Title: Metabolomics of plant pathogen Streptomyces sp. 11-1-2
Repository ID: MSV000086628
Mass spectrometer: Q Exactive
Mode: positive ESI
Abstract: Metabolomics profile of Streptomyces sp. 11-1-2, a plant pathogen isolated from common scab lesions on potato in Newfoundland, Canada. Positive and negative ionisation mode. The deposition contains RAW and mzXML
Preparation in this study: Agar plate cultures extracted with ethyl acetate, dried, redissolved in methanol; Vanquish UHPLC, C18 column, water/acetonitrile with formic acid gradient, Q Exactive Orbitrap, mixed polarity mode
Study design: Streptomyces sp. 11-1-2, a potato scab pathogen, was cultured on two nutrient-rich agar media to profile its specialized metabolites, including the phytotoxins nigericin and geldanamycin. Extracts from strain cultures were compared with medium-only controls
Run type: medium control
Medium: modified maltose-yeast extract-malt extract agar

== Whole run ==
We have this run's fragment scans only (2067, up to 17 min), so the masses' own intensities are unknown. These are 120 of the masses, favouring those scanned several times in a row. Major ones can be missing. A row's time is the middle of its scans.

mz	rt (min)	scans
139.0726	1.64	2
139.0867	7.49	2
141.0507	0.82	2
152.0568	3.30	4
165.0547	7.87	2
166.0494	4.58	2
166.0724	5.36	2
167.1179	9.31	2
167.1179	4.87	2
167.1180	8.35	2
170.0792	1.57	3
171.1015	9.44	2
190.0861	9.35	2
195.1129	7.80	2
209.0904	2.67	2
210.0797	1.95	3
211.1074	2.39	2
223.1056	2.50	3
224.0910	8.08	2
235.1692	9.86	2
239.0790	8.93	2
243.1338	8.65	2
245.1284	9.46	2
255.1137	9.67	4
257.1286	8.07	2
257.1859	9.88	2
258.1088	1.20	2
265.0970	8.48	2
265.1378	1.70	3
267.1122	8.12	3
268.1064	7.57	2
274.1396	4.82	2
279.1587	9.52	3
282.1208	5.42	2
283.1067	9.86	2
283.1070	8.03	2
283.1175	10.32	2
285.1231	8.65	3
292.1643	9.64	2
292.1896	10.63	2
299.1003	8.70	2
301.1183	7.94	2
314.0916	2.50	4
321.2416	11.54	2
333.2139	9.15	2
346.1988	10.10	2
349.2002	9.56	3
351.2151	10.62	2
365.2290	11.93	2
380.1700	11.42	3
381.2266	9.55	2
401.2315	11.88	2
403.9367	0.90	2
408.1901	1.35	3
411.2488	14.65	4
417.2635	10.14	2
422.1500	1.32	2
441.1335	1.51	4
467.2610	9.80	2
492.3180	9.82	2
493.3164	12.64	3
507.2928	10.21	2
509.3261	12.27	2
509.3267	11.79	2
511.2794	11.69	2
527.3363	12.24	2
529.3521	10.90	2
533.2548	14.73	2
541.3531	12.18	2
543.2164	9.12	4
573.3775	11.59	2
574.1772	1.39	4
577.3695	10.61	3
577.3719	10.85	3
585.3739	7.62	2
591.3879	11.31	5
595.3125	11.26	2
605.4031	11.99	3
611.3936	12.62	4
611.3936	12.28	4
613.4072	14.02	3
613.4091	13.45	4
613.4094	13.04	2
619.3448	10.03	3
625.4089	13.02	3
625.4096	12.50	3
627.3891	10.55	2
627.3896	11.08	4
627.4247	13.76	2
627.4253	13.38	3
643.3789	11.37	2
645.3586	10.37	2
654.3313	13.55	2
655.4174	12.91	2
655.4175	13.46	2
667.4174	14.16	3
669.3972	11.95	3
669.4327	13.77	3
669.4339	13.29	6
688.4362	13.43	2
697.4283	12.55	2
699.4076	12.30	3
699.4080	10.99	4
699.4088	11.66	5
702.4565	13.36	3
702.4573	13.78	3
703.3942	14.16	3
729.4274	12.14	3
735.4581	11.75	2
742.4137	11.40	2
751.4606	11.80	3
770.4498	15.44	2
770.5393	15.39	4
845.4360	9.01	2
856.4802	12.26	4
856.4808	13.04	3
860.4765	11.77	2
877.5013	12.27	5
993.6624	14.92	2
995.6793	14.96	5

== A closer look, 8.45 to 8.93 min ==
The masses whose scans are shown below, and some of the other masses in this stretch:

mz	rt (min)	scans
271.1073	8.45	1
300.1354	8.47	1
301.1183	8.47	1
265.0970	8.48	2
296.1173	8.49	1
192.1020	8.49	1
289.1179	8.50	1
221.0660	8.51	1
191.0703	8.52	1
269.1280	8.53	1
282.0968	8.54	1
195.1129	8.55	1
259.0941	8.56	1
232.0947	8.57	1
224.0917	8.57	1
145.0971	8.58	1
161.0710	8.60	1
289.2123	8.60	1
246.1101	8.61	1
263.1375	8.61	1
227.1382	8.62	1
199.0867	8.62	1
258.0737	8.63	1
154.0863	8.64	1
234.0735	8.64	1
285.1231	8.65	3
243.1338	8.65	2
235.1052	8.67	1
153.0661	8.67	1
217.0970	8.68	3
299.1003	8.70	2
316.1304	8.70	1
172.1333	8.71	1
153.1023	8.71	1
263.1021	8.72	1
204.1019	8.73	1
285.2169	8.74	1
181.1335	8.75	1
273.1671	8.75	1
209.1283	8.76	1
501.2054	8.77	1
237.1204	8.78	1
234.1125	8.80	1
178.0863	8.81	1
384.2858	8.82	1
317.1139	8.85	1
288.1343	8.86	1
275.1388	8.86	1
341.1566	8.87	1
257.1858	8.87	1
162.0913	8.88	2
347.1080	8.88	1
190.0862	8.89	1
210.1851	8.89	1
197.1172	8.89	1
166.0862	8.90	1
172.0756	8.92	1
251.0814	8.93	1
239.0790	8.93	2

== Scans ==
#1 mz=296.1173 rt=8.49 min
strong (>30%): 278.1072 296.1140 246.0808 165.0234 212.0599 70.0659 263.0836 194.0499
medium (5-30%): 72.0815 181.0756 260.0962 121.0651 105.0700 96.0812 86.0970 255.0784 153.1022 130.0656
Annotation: Precursor loses H2O to 278.1072, 2 H2O to 260.0962. Formula candidates: C12H18N5O2S+, score 0.82. Top candidate: [M+H]+ of C12H17N5O2S. Under C12H18N5O2S+: fragment formulas: 278.1072 C12H16N5OS+, 260.0962 C12H14N5S+, 246.0808 C11H12N5S+, 212.0599 C7H10N5OS+, 194.0499 C7H8N5S+, 181.0756 C4H13N4O2S+, 165.0234 C6H5N4S+, 153.1022 C8H13N2O+, 130.0656 C9H8N+, 121.0651 C8H9O+, 105.0700 C8H9+, 96.0812 C6H10N+, 86.0970 C5H12N+, 72.0815 C4H10N+, 70.0659 C4H8N+. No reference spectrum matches.

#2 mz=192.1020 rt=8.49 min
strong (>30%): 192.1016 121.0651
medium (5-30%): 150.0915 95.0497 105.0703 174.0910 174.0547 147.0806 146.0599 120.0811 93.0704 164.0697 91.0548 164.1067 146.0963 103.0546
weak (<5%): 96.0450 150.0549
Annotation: The ion is C11H14NO2+.
Peak formulas, by exact mass: 91.0548: C7H7+; 93.0704: C7H9+; 95.0497: C6H7O+; 96.0450: C5H6NO+; 103.0546: C8H7+; 105.0703: C8H9+; 120.0811: C8H10N+; 121.0651: C8H9O+; 146.0599: C9H8NO+; 146.0963: C10H12N+; 147.0806: C10H11O+; 150.0549: C8H8NO2+; 150.0915: C9H12NO+; 164.1067: C10H14NO+; 174.0910: C11H12NO+; 192.1016: C11H14NO2+ (precursor)

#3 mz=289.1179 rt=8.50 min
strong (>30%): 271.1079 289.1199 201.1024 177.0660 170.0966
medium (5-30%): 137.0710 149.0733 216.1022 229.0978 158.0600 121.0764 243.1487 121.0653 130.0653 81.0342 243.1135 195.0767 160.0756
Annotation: C15H17N2O4+; most likely C15H16N2O4 as [M+H]+. No structure assigned.
Peak formulas, by exact mass: 81.0342: C5H5O+; 121.0653: C8H9O+; 121.0764: C7H9N2+; 130.0653: C9H8N+; 137.0710: C7H9N2O+; 158.0600: C10H8NO+; 160.0756: C10H10NO+; 170.0966: C12H12N+; 177.0660: C9H9N2O2+; 195.0767: C9H11N2O3+; 201.1024: C12H13N2O+; 216.1022: C13H14NO2+; 229.0978: C13H13N2O2+; 243.1135: C14H15N2O2+; 271.1079: C15H15N2O3+; 289.1199: C15H17N2O4+ (precursor)

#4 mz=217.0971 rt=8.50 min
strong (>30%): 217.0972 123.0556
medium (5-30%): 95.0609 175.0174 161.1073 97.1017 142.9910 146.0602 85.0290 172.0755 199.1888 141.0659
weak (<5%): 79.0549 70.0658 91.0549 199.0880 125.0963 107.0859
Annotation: The ion is C12H13N2O2+.
Peak formulas, by exact mass: 70.0658: C4H8N+; 79.0549: C6H7+; 85.0290: C4H5O2+; 91.0549: C7H7+; 95.0609: C5H7N2+; 107.0859: C8H11+; 123.0556: C6H7N2O+; 141.0659: C6H9N2O2+; 146.0602: C9H8NO+; 161.1073: C10H13N2+; 172.0755: C11H10NO+; 217.0972: C12H13N2O2+ (precursor)

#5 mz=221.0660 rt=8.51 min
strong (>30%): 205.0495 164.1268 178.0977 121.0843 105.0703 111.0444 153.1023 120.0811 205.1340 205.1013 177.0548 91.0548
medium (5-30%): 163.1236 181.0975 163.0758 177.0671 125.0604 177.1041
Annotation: Low-mass fragments fit 111.0444 C6H7O2+. No formula scored well. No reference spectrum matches.

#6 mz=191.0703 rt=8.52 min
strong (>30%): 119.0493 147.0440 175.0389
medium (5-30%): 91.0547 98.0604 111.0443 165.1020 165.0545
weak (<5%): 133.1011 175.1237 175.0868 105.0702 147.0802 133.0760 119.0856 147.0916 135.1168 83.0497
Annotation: The ion is C11H11O3+.
Peak formulas, by exact mass: 91.0547: C7H7+; 111.0443: C6H7O2+; 119.0493: C8H7O+; 147.0440: C9H7O2+; 165.0545: C9H9O3+; 175.0389: C10H7O3+

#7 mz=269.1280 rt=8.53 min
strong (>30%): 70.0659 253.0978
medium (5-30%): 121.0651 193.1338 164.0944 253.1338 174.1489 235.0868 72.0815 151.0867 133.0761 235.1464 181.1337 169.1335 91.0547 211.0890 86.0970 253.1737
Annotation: Best ion formula, uncertain: C16H17N2O2+. The call may need more than this one scan.
Peak formulas, by exact mass: 70.0659: C4H8N+; 72.0815: C4H10N+; 91.0547: C7H7+; 121.0651: C8H9O+; 133.0761: C8H9N2+; 151.0867: C8H11N2O+; 164.0944: C9H12N2O+•; 235.0868: C15H11N2O+; 253.0978: C15H13N2O2+

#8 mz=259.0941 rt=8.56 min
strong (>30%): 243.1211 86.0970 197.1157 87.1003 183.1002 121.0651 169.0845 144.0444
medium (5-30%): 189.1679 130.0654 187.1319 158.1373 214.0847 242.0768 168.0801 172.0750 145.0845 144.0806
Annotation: Low-mass fragments fit 130.0654 C9H8N+, 121.0651 C8H9O+, 86.0970 C5H12N+. No formula scored well. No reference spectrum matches.

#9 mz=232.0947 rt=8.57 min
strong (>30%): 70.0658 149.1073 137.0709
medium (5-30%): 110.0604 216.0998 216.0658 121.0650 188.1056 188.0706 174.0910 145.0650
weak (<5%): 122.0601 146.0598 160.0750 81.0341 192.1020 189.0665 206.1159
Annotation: Best ion formula, uncertain: C11H15NNaO3+. Another ion of the same compound would help confirm this.
Peak formulas, by exact mass: 70.0658: C4H8N+; 81.0341: C5H5O+; 110.0604: C6H8NO+; 121.0650: C8H9O+; 122.0601: C7H8NO+; 145.0650: C10H9O+; 146.0598: C9H8NO+; 160.0750: C10H10NO+; 174.0910: C11H12NO+; 188.1056: C10H15NNaO+; 192.1020: C11H14NO2+

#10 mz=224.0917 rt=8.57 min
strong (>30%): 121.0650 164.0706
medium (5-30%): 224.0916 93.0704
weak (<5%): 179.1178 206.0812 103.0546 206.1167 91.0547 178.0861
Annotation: The ion is C11H14NO4+. Class: Phenols.
Peak formulas, by exact mass: 93.0704: C7H9+; 121.0650: C8H9O+; 164.0706: C9H10NO2+; 224.0916: C11H14NO4+ (precursor)

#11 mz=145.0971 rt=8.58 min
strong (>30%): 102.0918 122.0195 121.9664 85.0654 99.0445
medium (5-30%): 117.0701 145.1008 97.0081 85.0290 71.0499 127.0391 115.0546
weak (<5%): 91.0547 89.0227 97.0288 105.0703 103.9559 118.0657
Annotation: C6H13N2O2+; most likely C6H12N2O2 as [M+H]+. No structure assigned.
Peak formulas, by exact mass: 71.0499: C4H7O+; 85.0290: C4H5O2+; 85.0654: C5H9O+; 99.0445: C5H7O2+; 102.0918: C5H12NO+

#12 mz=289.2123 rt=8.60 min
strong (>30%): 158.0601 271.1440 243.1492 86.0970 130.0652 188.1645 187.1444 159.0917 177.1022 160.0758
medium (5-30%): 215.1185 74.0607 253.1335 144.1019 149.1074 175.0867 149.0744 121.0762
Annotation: Low-mass fragments fit 144.1019 C7H14NO2+, 86.0970 C5H12N+, 74.0607 C3H8NO+. No formula scored well. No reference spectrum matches.

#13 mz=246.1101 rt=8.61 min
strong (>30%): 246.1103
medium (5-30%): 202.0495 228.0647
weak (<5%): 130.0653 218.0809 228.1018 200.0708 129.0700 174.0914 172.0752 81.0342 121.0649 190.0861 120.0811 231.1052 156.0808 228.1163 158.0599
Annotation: Low-mass fragments fit 121.0649 C8H9O+, 120.0811 C8H10N+, 81.0342 C5H5O+. No formula scored well. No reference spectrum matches.

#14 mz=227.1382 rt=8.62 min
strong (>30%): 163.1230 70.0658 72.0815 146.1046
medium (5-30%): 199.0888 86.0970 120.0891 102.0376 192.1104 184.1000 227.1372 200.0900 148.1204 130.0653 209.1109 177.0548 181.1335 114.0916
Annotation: Best ion formula, uncertain: C11H19N2O3+. A better scan would help confirm this.
Peak formulas, by exact mass: 70.0658: C4H8N+; 72.0815: C4H10N+; 86.0970: C5H12N+; 114.0916: C6H12NO+; 130.0653: C9H8N+; 163.1230: C10H15N2+; 181.1335: C10H17N2O+; 227.1372: C11H19N2O3+ (precursor)

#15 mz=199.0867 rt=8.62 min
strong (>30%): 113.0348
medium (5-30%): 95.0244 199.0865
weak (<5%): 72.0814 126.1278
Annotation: Low-mass fragments fit 95.0244 C4H3N2O+. No formula scored well. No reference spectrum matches.

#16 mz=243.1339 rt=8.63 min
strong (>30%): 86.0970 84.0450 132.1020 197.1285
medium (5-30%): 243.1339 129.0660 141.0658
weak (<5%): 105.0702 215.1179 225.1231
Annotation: Level 3: related to the [M+H]+ ion of Pyroglutamylvaline, CC(C)C(NC(=O)C1CCC(=O)N1)C(=O)O, with +CH2 (+14.0157 Da). Ion C11H19N2O4+, neutral C11H18N2O4. Reads as one more CH2 (methylated form or homolog). Treat the relationship as a lead only.
Peak formulas, by exact mass: 84.0450: C4H6NO+; 86.0970: C5H12N+; 129.0660: C5H9N2O2+; 132.1020: C6H14NO2+; 197.1285: C10H17N2O2+; 225.1231: C11H17N2O3+; 243.1339: C11H19N2O4+ (precursor)

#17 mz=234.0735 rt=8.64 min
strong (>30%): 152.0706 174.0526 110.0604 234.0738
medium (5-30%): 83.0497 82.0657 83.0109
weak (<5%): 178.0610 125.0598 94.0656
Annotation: C10H13NNaO4+; most likely C10H13NO4 as [M+Na]+. No structure assigned.
Peak formulas, by exact mass: 82.0657: C5H8N+; 83.0109: C2H4NaO2+; 83.0497: C5H7O+; 110.0604: C6H8NO+; 152.0706: C8H10NO2+; 174.0526: C8H9NNaO2+; 234.0738: C10H13NNaO4+ (precursor)

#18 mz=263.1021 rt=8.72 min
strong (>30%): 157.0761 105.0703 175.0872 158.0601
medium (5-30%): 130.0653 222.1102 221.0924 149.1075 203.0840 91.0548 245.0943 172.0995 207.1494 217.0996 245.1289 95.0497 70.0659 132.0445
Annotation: Level 4: C13H14N2O4 | [M+H]+.
Peak formulas, by exact mass: 70.0659: C4H8N+; 91.0548: C7H7+; 95.0497: C6H7O+; 105.0703: C8H9+; 130.0653: C9H8N+; 132.0445: C8H6NO+; 149.1075: C9H13N2+; 157.0761: C10H9N2+; 158.0601: C10H8NO+; 175.0872: C10H11N2O+; 221.0924: C11H13N2O3+

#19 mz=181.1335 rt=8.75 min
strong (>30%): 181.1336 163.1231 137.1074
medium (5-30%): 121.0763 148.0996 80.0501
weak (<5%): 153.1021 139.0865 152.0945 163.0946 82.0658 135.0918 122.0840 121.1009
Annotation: The ion is C10H17N2O+.
Peak formulas, by exact mass: 80.0501: C5H6N+; 121.0763: C7H9N2+; 137.1074: C8H13N2+; 153.1021: C8H13N2O+; 163.1231: C10H15N2+; 181.1336: C10H17N2O+ (precursor)

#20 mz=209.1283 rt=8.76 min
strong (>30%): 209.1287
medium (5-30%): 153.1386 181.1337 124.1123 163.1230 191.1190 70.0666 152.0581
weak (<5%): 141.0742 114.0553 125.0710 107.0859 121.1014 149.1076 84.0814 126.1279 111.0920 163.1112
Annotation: The ion is C11H17N2O2+.
Peak formulas, by exact mass: 84.0814: C5H10N+; 107.0859: C8H11+; 111.0920: C6H11N2+; 114.0553: C5H8NO2+; 121.1014: C9H13+; 124.1123: C8H14N+; 125.0710: C6H9N2O+; 126.1279: C8H16N+; 149.1076: C9H13N2+; 152.0581: C7H8N2O2+•; 153.1386: C9H17N2+; 163.1230: C10H15N2+; 181.1337: C10H17N2O+; 191.1190: C11H15N2O+; 209.1287: C11H17N2O2+ (precursor)

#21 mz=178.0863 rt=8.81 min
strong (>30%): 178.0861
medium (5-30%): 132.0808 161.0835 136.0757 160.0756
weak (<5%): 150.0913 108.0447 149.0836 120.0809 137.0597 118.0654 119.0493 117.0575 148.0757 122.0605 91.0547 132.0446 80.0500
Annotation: C10H12NO2+; most likely C10H11NO2 as [M+H]+. No structure assigned.
Ranked candidates for C10H11NO2 [M+H]+: 5-[2H-Pyrrol-4-(3H)-ylidenemethyl]-2-furanmethanol, OCc1ccc(C=C2C=NCC2)o1 (0.40); 5-Hydroxytryptophol, OCCc1c[nH]c2ccc(O)cc12 (0.06); 3-(methoxymethyl)-1H-indol-5-ol, COCc1c[nH]c2ccc(O)cc12 (0.04); other (0.50)
Peak formulas, by exact mass: 80.0500: C5H6N+; 91.0547: C7H7+; 108.0447: C6H6NO+; 118.0654: C8H8N+; 119.0493: C8H7O+; 120.0809: C8H10N+; 122.0605: C7H8NO+; 132.0446: C8H6NO+; 132.0808: C9H10N+; 136.0757: C8H10NO+; 137.0597: C8H9O2+; 148.0757: C9H10NO+; 149.0836: C9H11NO+•; 150.0913: C9H12NO+; 160.0756: C10H10NO+; 161.0835: C10H11NO+•; 178.0861: C10H12NO2+ (precursor)

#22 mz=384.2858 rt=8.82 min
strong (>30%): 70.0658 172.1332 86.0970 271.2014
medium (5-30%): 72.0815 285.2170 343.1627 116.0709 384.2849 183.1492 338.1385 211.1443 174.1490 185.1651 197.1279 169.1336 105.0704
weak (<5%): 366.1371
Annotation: C20H38N3O4+; most likely C20H37N3O4 as [M+H]+. No structure assigned. Class: Carboxylic acids and derivatives.
Peak formulas, by exact mass: 70.0658: C4H8N+; 72.0815: C4H10N+; 86.0970: C5H12N+; 105.0704: C8H9+; 116.0709: C5H10NO2+; 169.1336: C9H17N2O+; 172.1332: C9H18NO2+; 174.1490: C9H20NO2+; 183.1492: C10H19N2O+; 185.1651: C10H21N2O+; 197.1279: C10H17N2O2+; 211.1443: C11H19N2O2+; 271.2014: C14H27N2O3+; 285.2170: C15H29N2O3+; 384.2849: C20H38N3O4+ (precursor)

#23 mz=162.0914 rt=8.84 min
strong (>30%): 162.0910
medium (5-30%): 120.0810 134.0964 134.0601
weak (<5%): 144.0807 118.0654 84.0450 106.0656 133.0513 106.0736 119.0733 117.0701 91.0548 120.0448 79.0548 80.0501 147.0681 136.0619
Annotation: The ion is C10H12NO+.
Peak formulas, by exact mass: 79.0548: C6H7+; 80.0501: C5H6N+; 84.0450: C4H6NO+; 91.0548: C7H7+; 106.0656: C7H8N+; 117.0701: C9H9+; 118.0654: C8H8N+; 119.0733: C8H9N+•; 120.0448: C7H6NO+; 120.0810: C8H10N+; 134.0601: C8H8NO+; 134.0964: C9H12N+; 144.0807: C10H10N+; 162.0910: C10H12NO+ (precursor)

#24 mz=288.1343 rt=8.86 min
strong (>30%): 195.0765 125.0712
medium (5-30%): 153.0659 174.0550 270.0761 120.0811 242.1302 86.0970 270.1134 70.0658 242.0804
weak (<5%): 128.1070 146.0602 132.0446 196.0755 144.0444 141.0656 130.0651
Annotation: The ion is C15H18N3O3+.
Peak formulas, by exact mass: 70.0658: C4H8N+; 86.0970: C5H12N+; 120.0811: C8H10N+; 125.0712: C6H9N2O+; 128.1070: C7H14NO+; 146.0602: C9H8NO+; 153.0659: C7H9N2O2+; 174.0550: C10H8NO2+; 195.0765: C9H11N2O3+; 242.1302: C14H16N3O+

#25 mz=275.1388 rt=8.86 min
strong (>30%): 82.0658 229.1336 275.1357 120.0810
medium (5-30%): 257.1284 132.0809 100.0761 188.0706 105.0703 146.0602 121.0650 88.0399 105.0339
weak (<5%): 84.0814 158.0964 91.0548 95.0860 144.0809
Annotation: C15H19N2O3+; most likely C15H18N2O3 as [M+H]+. No structure assigned. Class: Carboxylic acids and derivatives.
Peak formulas, by exact mass: 82.0658: C5H8N+; 84.0814: C5H10N+; 88.0399: C3H6NO2+; 91.0548: C7H7+; 100.0761: C5H10NO+; 105.0339: C7H5O+; 105.0703: C8H9+; 120.0810: C8H10N+; 121.0650: C8H9O+; 132.0809: C9H10N+; 146.0602: C9H8NO+; 158.0964: C11H12N+; 188.0706: C11H10NO2+; 229.1336: C14H17N2O+; 257.1284: C15H17N2O2+

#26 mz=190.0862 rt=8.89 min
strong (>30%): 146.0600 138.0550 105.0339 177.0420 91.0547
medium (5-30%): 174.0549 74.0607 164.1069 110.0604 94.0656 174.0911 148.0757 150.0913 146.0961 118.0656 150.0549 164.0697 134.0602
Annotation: The ion is C11H12NO2+.
Peak formulas, by exact mass: 74.0607: C3H8NO+; 91.0547: C7H7+; 94.0656: C6H8N+; 105.0339: C7H5O+; 110.0604: C6H8NO+; 118.0656: C8H8N+; 134.0602: C8H8NO+; 138.0550: C7H8NO2+; 146.0600: C9H8NO+; 146.0961: C10H12N+; 148.0757: C9H10NO+; 150.0549: C8H8NO2+; 174.0549: C10H8NO2+

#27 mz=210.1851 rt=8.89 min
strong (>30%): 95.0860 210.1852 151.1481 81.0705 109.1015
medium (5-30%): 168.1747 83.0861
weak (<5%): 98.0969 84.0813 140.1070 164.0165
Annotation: The ion is C13H24NO+.
Peak formulas, by exact mass: 81.0705: C6H9+; 83.0861: C6H11+; 95.0860: C7H11+; 109.1015: C8H13+; 151.1481: C11H19+; 168.1747: C11H22N+; 210.1852: C13H24NO+ (precursor)

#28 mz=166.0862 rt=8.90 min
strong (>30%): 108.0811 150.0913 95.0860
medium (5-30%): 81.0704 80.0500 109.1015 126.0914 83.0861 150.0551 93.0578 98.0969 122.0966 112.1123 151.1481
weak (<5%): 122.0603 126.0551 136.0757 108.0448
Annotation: The ion is C9H12NO2+.
Peak formulas, by exact mass: 80.0500: C5H6N+; 81.0704: C6H9+; 83.0861: C6H11+; 95.0860: C7H11+; 108.0448: C6H6NO+; 108.0811: C7H10N+; 122.0603: C7H8NO+; 122.0966: C8H12N+; 126.0551: C6H8NO2+; 136.0757: C8H10NO+; 150.0551: C8H8NO2+

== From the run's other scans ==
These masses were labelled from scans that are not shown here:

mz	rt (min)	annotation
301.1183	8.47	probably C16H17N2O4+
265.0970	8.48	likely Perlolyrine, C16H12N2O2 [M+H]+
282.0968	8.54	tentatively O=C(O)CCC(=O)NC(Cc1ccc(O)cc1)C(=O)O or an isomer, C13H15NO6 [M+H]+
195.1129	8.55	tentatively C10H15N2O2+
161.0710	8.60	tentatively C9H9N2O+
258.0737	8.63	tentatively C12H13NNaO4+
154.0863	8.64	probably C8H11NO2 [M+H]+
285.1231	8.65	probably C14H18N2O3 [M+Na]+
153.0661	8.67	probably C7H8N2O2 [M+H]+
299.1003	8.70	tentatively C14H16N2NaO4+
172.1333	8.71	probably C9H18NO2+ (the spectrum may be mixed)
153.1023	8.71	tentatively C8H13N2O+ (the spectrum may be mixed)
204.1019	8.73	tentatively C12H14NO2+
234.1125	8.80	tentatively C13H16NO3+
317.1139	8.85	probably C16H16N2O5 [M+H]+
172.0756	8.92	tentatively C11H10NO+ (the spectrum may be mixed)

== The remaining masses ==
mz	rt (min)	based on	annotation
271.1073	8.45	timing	probably [M+H-H2O]+ of the molecule that gives 289.1179 (C15H16N2O4)
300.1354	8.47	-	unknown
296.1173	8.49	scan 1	unknown
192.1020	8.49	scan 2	C11H14NO2+
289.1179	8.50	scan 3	probably C15H16N2O4 [M+H]+
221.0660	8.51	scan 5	unknown
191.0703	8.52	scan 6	C11H11O3+
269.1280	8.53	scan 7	tentatively C16H17N2O2+
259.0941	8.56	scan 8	unknown
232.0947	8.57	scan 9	tentatively C11H15NNaO3+
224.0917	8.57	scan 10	C11H14NO4+
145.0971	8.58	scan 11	probably C6H12N2O2 [M+H]+
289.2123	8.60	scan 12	unknown
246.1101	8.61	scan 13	unknown
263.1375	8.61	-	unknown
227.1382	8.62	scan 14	tentatively C11H19N2O3+
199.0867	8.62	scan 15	unknown
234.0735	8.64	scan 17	probably C10H13NO4 [M+Na]+
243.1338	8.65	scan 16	probably C11H18N2O4 [M+H]+
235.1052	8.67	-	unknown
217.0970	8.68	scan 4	C12H13N2O2+
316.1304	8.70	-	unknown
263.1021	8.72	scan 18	probably C13H14N2O4 [M+H]+
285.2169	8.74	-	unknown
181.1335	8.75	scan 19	C10H17N2O+
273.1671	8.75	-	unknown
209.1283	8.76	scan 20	C11H17N2O2+
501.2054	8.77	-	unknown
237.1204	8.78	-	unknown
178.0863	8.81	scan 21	probably C10H11NO2 [M+H]+
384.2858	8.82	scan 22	probably C20H37N3O4 [M+H]+
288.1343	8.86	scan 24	C15H18N3O3+
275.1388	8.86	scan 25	probably C15H18N2O3 [M+H]+
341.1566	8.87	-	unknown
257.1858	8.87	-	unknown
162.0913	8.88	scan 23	C10H12NO+
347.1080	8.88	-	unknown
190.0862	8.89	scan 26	C11H12NO2+
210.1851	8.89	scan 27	C13H24NO+
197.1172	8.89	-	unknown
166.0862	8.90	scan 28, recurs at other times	C9H12NO2+ (perhaps background, or a peak's tail)
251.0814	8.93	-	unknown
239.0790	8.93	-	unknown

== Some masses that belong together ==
- At 8.50 min, 2 masses probably come from one molecule, C15H16N2O4: 289.1179 [M+H]+ and 271.1073 [M+H-H2O]+.